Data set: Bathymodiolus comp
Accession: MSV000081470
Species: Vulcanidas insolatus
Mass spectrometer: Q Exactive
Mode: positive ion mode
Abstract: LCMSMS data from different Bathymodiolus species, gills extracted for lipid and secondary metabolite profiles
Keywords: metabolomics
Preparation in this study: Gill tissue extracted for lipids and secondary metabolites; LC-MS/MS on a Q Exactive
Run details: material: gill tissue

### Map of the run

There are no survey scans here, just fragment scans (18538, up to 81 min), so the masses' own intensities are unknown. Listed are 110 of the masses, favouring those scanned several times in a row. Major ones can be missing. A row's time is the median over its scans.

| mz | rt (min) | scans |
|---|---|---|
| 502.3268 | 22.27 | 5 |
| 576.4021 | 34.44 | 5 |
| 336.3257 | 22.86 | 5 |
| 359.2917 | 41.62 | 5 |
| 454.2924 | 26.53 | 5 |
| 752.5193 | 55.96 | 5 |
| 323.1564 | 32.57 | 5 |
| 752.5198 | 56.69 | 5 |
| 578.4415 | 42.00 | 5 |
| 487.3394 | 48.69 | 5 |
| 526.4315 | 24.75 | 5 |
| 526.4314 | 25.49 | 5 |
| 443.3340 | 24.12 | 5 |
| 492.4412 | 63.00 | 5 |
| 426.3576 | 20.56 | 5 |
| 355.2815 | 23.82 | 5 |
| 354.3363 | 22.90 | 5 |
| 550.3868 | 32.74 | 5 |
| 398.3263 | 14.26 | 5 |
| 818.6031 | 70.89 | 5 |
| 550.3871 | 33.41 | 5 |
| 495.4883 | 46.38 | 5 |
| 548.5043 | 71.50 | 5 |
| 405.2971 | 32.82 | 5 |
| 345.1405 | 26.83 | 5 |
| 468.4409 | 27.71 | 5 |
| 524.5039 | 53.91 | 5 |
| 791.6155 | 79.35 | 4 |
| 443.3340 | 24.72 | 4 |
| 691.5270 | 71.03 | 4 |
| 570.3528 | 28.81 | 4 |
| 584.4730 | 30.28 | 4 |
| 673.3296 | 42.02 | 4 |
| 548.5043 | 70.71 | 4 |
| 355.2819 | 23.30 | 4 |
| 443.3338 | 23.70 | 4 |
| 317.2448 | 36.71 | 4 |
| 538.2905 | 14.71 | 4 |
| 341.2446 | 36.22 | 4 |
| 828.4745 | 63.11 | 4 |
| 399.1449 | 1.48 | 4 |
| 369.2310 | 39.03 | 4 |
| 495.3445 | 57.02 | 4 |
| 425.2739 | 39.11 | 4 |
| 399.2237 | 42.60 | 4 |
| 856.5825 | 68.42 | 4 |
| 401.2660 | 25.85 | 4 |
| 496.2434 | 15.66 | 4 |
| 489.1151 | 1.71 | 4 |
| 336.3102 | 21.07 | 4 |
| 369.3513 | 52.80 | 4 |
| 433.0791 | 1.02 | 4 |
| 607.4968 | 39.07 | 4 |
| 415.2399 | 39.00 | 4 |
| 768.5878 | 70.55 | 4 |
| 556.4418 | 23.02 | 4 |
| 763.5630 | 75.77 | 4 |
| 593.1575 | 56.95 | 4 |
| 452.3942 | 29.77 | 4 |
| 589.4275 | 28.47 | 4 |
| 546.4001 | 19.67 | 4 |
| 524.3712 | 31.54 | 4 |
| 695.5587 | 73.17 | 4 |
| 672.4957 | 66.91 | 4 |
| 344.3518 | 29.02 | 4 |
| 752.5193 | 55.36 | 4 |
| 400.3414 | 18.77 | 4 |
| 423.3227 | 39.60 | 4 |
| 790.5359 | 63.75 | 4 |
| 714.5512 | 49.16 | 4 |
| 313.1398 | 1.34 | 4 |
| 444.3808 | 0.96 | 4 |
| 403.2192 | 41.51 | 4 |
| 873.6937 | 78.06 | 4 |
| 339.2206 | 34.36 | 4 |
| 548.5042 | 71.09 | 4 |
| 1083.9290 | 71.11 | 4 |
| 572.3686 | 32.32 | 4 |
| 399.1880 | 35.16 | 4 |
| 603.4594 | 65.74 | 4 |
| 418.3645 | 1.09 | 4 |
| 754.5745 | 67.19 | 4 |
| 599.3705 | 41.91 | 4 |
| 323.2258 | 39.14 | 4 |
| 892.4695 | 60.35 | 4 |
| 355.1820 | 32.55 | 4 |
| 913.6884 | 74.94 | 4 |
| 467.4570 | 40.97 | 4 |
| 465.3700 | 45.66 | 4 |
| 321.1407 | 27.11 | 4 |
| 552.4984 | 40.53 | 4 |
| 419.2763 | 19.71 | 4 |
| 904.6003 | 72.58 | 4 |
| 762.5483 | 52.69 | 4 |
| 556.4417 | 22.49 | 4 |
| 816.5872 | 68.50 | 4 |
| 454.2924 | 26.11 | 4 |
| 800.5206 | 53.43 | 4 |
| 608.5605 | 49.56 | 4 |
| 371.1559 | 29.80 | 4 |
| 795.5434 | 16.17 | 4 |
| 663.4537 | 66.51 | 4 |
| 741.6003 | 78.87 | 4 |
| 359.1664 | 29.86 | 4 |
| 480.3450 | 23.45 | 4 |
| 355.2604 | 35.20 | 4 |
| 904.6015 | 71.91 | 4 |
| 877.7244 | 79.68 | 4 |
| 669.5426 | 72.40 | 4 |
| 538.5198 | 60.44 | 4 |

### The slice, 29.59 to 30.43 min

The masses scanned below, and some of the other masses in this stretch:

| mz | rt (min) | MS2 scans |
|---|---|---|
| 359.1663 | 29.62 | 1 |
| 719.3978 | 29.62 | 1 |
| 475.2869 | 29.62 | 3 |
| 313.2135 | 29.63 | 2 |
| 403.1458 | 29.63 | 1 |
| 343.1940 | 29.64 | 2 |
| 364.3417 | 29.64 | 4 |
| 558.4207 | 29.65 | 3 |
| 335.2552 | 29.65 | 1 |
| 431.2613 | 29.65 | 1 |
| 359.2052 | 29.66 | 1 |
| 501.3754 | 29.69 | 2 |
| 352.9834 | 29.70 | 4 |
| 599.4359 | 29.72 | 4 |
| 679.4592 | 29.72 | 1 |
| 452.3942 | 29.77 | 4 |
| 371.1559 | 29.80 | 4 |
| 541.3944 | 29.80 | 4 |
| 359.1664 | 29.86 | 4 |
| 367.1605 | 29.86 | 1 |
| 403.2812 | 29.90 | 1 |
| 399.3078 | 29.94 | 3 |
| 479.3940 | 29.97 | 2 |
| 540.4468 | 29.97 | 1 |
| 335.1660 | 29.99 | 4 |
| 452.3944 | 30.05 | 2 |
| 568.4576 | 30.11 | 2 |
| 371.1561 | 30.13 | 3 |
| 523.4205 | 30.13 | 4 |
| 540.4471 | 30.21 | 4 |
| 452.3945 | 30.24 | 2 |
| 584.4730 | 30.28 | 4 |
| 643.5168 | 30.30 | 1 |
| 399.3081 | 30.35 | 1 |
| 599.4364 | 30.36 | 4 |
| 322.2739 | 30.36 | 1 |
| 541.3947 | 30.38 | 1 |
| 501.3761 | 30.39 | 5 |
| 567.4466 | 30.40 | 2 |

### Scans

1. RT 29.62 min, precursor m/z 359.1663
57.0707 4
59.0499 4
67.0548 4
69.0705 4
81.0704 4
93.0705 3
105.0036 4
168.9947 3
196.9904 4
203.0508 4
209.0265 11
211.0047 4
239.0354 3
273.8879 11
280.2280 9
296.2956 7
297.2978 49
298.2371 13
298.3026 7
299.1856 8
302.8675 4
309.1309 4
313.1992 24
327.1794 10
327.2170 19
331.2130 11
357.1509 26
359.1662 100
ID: Low-mass fragments fit 93.0705 C7H9+, 81.0704 C6H9+, 69.0705 C5H9+, 67.0548 C5H7+.

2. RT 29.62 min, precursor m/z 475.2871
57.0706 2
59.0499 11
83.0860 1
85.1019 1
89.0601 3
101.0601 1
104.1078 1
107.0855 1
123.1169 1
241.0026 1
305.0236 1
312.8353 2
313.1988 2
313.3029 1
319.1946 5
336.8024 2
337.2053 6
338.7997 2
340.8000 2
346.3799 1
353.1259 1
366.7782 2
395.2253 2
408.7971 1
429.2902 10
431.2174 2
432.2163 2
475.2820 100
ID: Low-mass fragments fit 123.1169 C9H15+, 107.0855 C8H11+, 104.1078 C5H14NO+, 101.0601 C5H9O2+, 89.0601 C4H9O2+, 85.1019 C6H13+, 83.0860 C6H11+, 57.0706 C4H9+.

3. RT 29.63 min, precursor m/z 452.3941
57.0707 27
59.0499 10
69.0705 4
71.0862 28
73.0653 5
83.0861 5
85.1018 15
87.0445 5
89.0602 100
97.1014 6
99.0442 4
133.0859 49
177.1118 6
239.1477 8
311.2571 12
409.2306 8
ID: [M+NH4]+ of C24H50O6; a weak lead is CCCCCCCCCCCCCCOCCOCCOCCOCCOCCO or something close to it. Likely class: Organooxygen compounds.
Fragment ions: m/z 57.0707 C4H9+; m/z 59.0499 C3H7O+; m/z 69.0705 C5H9+; m/z 71.0862 C5H11+; m/z 73.0653 C4H9O+; m/z 83.0861 C6H11+; m/z 85.1018 C6H13+; m/z 87.0445 C4H7O2+; m/z 97.1014 C7H13+; m/z 99.0442 C5H7O2+

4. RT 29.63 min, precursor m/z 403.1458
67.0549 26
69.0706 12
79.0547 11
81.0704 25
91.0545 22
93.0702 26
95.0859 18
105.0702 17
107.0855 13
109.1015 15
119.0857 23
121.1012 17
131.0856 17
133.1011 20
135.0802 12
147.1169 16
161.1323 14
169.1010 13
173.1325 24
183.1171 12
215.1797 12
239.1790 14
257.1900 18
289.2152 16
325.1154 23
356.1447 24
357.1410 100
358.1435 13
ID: Neutral losses: CH2O2 to 357.1410. Low-mass fragments fit 173.1325 C13H17+, 147.1169 C11H15+, 133.1011 C10H13+, 131.0856 C10H11+, 121.1012 C9H13+, 119.0857 C9H11+, 109.1015 C8H13+, 107.0855 C8H11+, 105.0702 C8H9+, 95.0859 C7H11+, 93.0702 C7H9+, 91.0545 C7H7+, 81.0704 C6H9+, 79.0547 C6H7+, 67.0549 C5H7+. Ranked ion formulas (unconfirmed): C24H20FN2O3+ 0.49.

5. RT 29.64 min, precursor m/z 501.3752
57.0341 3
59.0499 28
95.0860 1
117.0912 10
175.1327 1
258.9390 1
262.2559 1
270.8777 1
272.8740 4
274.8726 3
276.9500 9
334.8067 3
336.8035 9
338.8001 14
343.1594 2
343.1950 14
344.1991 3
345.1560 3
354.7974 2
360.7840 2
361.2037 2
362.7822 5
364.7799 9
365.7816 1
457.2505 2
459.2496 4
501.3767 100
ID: Tentative composition C26H54NaO7+. Another ion of the same compound would help confirm this.

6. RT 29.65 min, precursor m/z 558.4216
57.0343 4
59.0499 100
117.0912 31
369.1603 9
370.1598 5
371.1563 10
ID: Tentatively PPG (9), CC(O)COC(C)COC(C)COC(C)COC(C)COC(C)COC(C)COC(C)COC(C)CO (C27H56O10, [M+NH4]+). Likely class: Organooxygen compounds.
Candidates for C27H56O10 [M+NH4]+, with the chance of each: PPG (9), CC(O)COC(C)COC(C)COC(C)COC(C)COC(C)COC(C)COC(C)COC(C)CO: 0.57; not listed: 0.43
Fragment ions: m/z 57.0343 C3H5O+; m/z 59.0499 C3H7O+; m/z 117.0912 C6H13O2+

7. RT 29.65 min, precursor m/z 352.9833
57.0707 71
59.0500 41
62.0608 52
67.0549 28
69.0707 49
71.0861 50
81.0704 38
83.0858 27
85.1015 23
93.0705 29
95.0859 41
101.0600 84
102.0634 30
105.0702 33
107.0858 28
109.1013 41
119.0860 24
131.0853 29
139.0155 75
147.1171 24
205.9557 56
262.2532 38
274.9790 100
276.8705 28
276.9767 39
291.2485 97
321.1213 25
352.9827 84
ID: Low-mass fragments fit 147.1171 C11H15+, 119.0860 C9H11+, 109.1013 C8H13+, 107.0858 C8H11+, 105.0702 C8H9+, 101.0600 C5H9O2+, 95.0859 C7H11+, 93.0705 C7H9+, 85.1015 C6H13+, 83.0858 C6H11+, 81.0704 C6H9+, 71.0861 C5H11+, 67.0549 C5H7+, 62.0608 C2H8NO+.

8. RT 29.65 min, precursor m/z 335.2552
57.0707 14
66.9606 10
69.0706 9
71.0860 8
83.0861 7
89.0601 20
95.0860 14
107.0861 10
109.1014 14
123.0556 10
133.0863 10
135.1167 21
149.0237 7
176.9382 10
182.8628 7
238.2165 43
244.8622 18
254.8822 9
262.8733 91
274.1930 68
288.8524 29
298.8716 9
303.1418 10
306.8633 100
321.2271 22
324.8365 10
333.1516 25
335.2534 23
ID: Low-mass fragments fit 133.0863 C6H13O3+, 123.0556 C6H7N2O+, 109.1014 C8H13+, 107.0861 C8H11+, 95.0860 C7H11+, 89.0601 C4H9O2+, 83.0861 C6H11+, 71.0860 C5H11+.

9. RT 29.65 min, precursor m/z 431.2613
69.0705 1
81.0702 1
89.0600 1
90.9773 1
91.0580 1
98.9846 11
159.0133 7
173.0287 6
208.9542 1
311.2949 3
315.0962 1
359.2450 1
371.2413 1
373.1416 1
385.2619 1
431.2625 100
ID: Neutral losses: C2H4O2 to 371.2413. Low-mass fragments fit 89.0600 C4H9O2+, 81.0702 C6H9+, 69.0705 C5H9+.

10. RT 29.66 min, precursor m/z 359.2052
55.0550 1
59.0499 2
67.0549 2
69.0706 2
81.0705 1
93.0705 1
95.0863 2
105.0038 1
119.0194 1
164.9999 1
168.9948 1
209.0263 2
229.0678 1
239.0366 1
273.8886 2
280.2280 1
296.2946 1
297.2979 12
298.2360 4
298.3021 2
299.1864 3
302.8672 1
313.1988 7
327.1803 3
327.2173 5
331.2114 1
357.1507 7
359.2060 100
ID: Neutral losses: CH4O to 327.1803. Low-mass fragments fit 95.0863 C7H11+, 93.0705 C7H9+, 81.0705 C6H9+, 69.0706 C5H9+, 67.0549 C5H7+.

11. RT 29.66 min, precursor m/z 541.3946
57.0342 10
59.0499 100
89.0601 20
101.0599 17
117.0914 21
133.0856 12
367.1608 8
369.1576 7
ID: [M+H]+ of C27H56O10; probably PPG (9), CC(O)COC(C)COC(C)COC(C)COC(C)COC(C)COC(C)COC(C)COC(C)CO or a near isomer. Likely class: Organooxygen compounds.
Candidates for C27H56O10 [M+H]+, with the chance of each: PPG (9), CC(O)COC(C)COC(C)COC(C)COC(C)COC(C)COC(C)COC(C)COC(C)CO: 0.49; not listed: 0.51
Fragment ions: m/z 57.0342 C3H5O+; m/z 59.0499 C3H7O+; m/z 89.0601 C4H9O2+; m/z 101.0599 C5H9O2+; m/z 117.0914 C6H13O2+; m/z 133.0856 C6H13O3+

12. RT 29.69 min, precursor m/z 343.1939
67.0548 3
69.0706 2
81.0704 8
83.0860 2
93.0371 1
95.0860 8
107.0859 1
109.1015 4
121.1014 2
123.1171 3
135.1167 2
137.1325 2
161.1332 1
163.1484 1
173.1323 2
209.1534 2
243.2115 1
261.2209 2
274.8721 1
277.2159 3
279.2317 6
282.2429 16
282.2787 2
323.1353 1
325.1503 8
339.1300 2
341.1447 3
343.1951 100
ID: Low-mass fragments fit 163.1484 C12H19+, 161.1332 C12H17+, 137.1325 C10H17+, 123.1171 C9H15+, 121.1014 C9H13+, 109.1015 C8H13+, 107.0859 C8H11+, 95.0860 C7H11+, 83.0860 C6H11+, 81.0704 C6H9+, 69.0706 C5H9+, 67.0548 C5H7+.

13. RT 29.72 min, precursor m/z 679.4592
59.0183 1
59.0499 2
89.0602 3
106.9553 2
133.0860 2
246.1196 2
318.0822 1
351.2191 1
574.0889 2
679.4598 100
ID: Ion formula C33H68NaO12+; adduct and structure open. Another ion of the same compound would help confirm this.

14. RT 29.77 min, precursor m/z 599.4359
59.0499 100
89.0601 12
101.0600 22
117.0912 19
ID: [M+H]+ of C30H62O11; a weak lead is CC(O)COC(C)COC(C)COC(C)COC(C)COCC(C)OCC(C)OCC(C)OCC(C)OCC(C)O or something close to it. Likely class: Organooxygen compounds.
Fragment ions: m/z 59.0499 C3H7O+; m/z 89.0601 C4H9O2+; m/z 101.0600 C5H9O2+; m/z 117.0912 C6H13O2+

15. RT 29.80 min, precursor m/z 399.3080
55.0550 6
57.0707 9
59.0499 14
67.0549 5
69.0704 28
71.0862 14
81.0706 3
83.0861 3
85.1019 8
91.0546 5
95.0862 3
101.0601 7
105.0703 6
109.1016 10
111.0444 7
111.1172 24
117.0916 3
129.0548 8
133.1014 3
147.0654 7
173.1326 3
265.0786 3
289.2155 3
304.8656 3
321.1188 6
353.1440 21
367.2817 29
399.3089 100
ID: Low-mass fragments fit 173.1326 C13H17+, 133.1014 C10H13+, 129.0548 C6H9O3+, 117.0916 C6H13O2+, 111.1172 C8H15+, 111.0444 C6H7O2+, 109.1016 C8H13+, 105.0703 C8H9+, 101.0601 C5H9O2+, 95.0862 C7H11+, 91.0546 C7H7+, 85.1019 C6H13+, 83.0861 C6H11+, 81.0706 C6H9+, 71.0862 C5H11+, 69.0704 C5H9+, 67.0549 C5H7+.

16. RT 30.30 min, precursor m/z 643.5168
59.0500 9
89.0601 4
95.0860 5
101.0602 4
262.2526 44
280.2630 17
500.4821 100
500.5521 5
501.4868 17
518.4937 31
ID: Ion formula C36H72N2O5P+; adduct and structure open.

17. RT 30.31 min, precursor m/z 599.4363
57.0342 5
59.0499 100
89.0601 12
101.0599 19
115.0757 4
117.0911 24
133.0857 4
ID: [M+H]+ of C30H62O11; a weak lead is CC(O)COC(C)COC(C)COC(C)COC(C)COCC(C)OCC(C)OCC(C)OCC(C)OCC(C)O or something close to it. Likely class: Organooxygen compounds.
Fragment ions: m/z 57.0342 C3H5O+; m/z 59.0499 C3H7O+; m/z 89.0601 C4H9O2+; m/z 101.0599 C5H9O2+; m/z 115.0757 C6H11O2+; m/z 117.0911 C6H13O2+; m/z 133.0857 C6H13O3+

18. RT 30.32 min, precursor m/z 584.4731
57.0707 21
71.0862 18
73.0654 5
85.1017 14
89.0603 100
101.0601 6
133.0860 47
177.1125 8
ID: [M+NH4]+ of C30H62O9; a weak lead is CCCCCCCCCCCCCCOCCOCCOCCOCCOCCOCCOCCOCCO or something close to it. Likely class: Organooxygen compounds.
Fragment ions: m/z 57.0707 C4H9+; m/z 71.0862 C5H11+; m/z 73.0654 C4H9O+; m/z 85.1017 C6H13+; m/z 89.0603 C4H9O2+; m/z 101.0601 C5H9O2+; m/z 133.0860 C6H13O3+; m/z 177.1125 C8H17O4+

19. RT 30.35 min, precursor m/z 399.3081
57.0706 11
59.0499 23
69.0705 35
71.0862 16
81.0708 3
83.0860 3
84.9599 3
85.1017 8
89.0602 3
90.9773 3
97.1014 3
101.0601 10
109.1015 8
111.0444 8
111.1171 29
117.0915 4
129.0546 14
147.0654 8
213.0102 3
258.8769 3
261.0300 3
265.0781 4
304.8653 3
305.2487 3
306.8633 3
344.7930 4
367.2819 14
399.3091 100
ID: Low-mass fragments fit 147.0654 C6H11O4+, 129.0546 C6H9O3+, 117.0915 C6H13O2+, 111.1171 C8H15+, 111.0444 C6H7O2+, 109.1015 C8H13+, 101.0601 C5H9O2+, 97.1014 C7H13+, 89.0602 C4H9O2+, 85.1017 C6H13+, 83.0860 C6H11+, 71.0862 C5H11+, 69.0705 C5H9+, 57.0706 C4H9+.

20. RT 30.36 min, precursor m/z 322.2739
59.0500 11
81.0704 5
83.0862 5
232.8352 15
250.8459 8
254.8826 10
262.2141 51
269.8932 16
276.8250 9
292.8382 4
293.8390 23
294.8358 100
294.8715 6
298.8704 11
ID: C20H36NO2+; most likely C20H32O2 as [M+NH4]+. No structure assigned. Some main peaks are unassigned, so the spectrum may be mixed.

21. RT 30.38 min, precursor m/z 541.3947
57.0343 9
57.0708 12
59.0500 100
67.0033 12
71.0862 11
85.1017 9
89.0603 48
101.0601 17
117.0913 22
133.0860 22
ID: [M+H]+ of C27H56O10; probably PPG (9), CC(O)COC(C)COC(C)COC(C)COC(C)COC(C)COC(C)COC(C)COC(C)CO or a near isomer. Likely class: Organooxygen compounds.
Candidates for C27H56O10 [M+H]+, with the chance of each: PPG (9), CC(O)COC(C)COC(C)COC(C)COC(C)COC(C)COC(C)COC(C)COC(C)CO: 0.49; not listed: 0.51
Fragment ions: m/z 57.0343 C3H5O+; m/z 57.0708 C4H9+; m/z 59.0500 C3H7O+; m/z 71.0862 C5H11+; m/z 85.1017 C6H13+; m/z 89.0603 C4H9O2+; m/z 101.0601 C5H9O2+; m/z 117.0913 C6H13O2+; m/z 133.0860 C6H13O3+

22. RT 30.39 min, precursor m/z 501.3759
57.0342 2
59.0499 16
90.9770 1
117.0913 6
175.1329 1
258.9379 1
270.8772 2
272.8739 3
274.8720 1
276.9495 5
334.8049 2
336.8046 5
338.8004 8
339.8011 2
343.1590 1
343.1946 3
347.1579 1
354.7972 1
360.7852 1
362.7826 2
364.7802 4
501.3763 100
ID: Tentative composition C26H54NaO7+. Another ion of the same compound would help confirm this.

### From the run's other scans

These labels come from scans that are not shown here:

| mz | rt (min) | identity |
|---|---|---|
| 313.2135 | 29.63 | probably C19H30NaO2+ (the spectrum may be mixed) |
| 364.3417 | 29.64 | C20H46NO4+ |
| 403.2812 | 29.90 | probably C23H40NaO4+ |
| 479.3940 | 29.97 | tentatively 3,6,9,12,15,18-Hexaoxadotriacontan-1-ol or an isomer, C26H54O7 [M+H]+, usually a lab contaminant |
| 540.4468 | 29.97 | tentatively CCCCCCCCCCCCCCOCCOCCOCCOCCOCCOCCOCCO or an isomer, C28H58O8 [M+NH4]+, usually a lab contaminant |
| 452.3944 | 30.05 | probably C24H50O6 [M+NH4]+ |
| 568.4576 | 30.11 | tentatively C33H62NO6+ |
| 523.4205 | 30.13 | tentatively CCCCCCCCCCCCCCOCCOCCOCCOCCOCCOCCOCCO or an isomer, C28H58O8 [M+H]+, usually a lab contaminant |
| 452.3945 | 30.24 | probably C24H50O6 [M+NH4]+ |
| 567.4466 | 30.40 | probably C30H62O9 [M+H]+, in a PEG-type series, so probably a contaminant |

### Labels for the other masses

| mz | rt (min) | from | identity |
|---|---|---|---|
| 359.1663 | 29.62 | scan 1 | unassigned |
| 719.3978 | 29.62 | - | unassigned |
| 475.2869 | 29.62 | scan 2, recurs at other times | unassigned (perhaps background, or a peak's tail) |
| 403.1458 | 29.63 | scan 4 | unassigned |
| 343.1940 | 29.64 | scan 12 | unassigned |
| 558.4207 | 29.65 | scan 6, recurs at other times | tentatively PPG (9), C27H56O10 [M+NH4]+, usually a lab contaminant (perhaps background, or a peak's tail) |
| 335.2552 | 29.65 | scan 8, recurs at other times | unassigned (perhaps background, or a peak's tail) |
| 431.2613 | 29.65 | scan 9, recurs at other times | unassigned (perhaps background, or a peak's tail) |
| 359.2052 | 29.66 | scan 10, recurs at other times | unassigned (perhaps background, or a peak's tail) |
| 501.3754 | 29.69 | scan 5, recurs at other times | tentatively C26H54NaO7+ (perhaps background, or a peak's tail) |
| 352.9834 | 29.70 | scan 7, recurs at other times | unassigned (perhaps background, or a peak's tail) |
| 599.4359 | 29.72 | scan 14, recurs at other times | tentatively CC(O)COC(C)COC(C)COC(C)COC(C)COCC(C)OCC(C)OCC(C)OCC(C)OCC(C)O or an isomer, C30H62O11 [M+H]+, usually a lab contaminant (perhaps background, or a peak's tail) |
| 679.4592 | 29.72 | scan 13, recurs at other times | probably C33H68NaO12+ (perhaps background, or a peak's tail) |
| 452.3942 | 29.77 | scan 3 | tentatively CCCCCCCCCCCCCCOCCOCCOCCOCCOCCO or an isomer, C24H50O6 [M+NH4]+, usually a lab contaminant |
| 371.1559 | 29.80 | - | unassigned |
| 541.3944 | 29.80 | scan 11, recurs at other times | likely PPG (9) or an isomer, C27H56O10 [M+H]+, usually a lab contaminant (perhaps background, or a peak's tail) |
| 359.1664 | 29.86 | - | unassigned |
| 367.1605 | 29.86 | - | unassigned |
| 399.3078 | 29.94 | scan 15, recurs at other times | unassigned (perhaps background, or a peak's tail) |
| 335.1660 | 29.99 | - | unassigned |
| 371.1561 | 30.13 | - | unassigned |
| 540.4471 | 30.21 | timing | probably [M+NH4]+ of the molecule that gives 523.4205 (tentatively CCCCCCCCCCCCCCOCCOCCOCCOCCOCCOCCOCCO or an isomer), usually a lab contaminant |
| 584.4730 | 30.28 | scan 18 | tentatively CCCCCCCCCCCCCCOCCOCCOCCOCCOCCOCCOCCOCCO or an isomer, C30H62O9 [M+NH4]+, usually a lab contaminant |
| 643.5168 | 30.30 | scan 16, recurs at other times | probably C36H72N2O5P+ (perhaps background, or a peak's tail) |
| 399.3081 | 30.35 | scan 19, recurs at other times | unassigned (perhaps background, or a peak's tail) |
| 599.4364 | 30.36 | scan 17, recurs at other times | tentatively CC(O)COC(C)COC(C)COC(C)COC(C)COCC(C)OCC(C)OCC(C)OCC(C)OCC(C)O or an isomer, C30H62O11 [M+H]+, usually a lab contaminant (perhaps background, or a peak's tail) |
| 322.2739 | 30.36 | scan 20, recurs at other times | probably C20H32O2 [M+NH4]+ (the spectrum may be mixed) (perhaps background, or a peak's tail) |
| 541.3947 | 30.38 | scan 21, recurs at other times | likely PPG (9) or an isomer, C27H56O10 [M+H]+, usually a lab contaminant (perhaps background, or a peak's tail) |
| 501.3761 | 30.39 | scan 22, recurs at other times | tentatively C26H54NaO7+ (perhaps background, or a peak's tail) |

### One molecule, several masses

- At 30.13 min, 2 masses probably come from one molecule, tentatively CCCCCCCCCCCCCCOCCOCCOCCOCCOCCOCCOCCO or an isomer (C28H58O8), usually a lab contaminant: 523.4205 [M+H]+ and 540.4471 [M+NH4]+.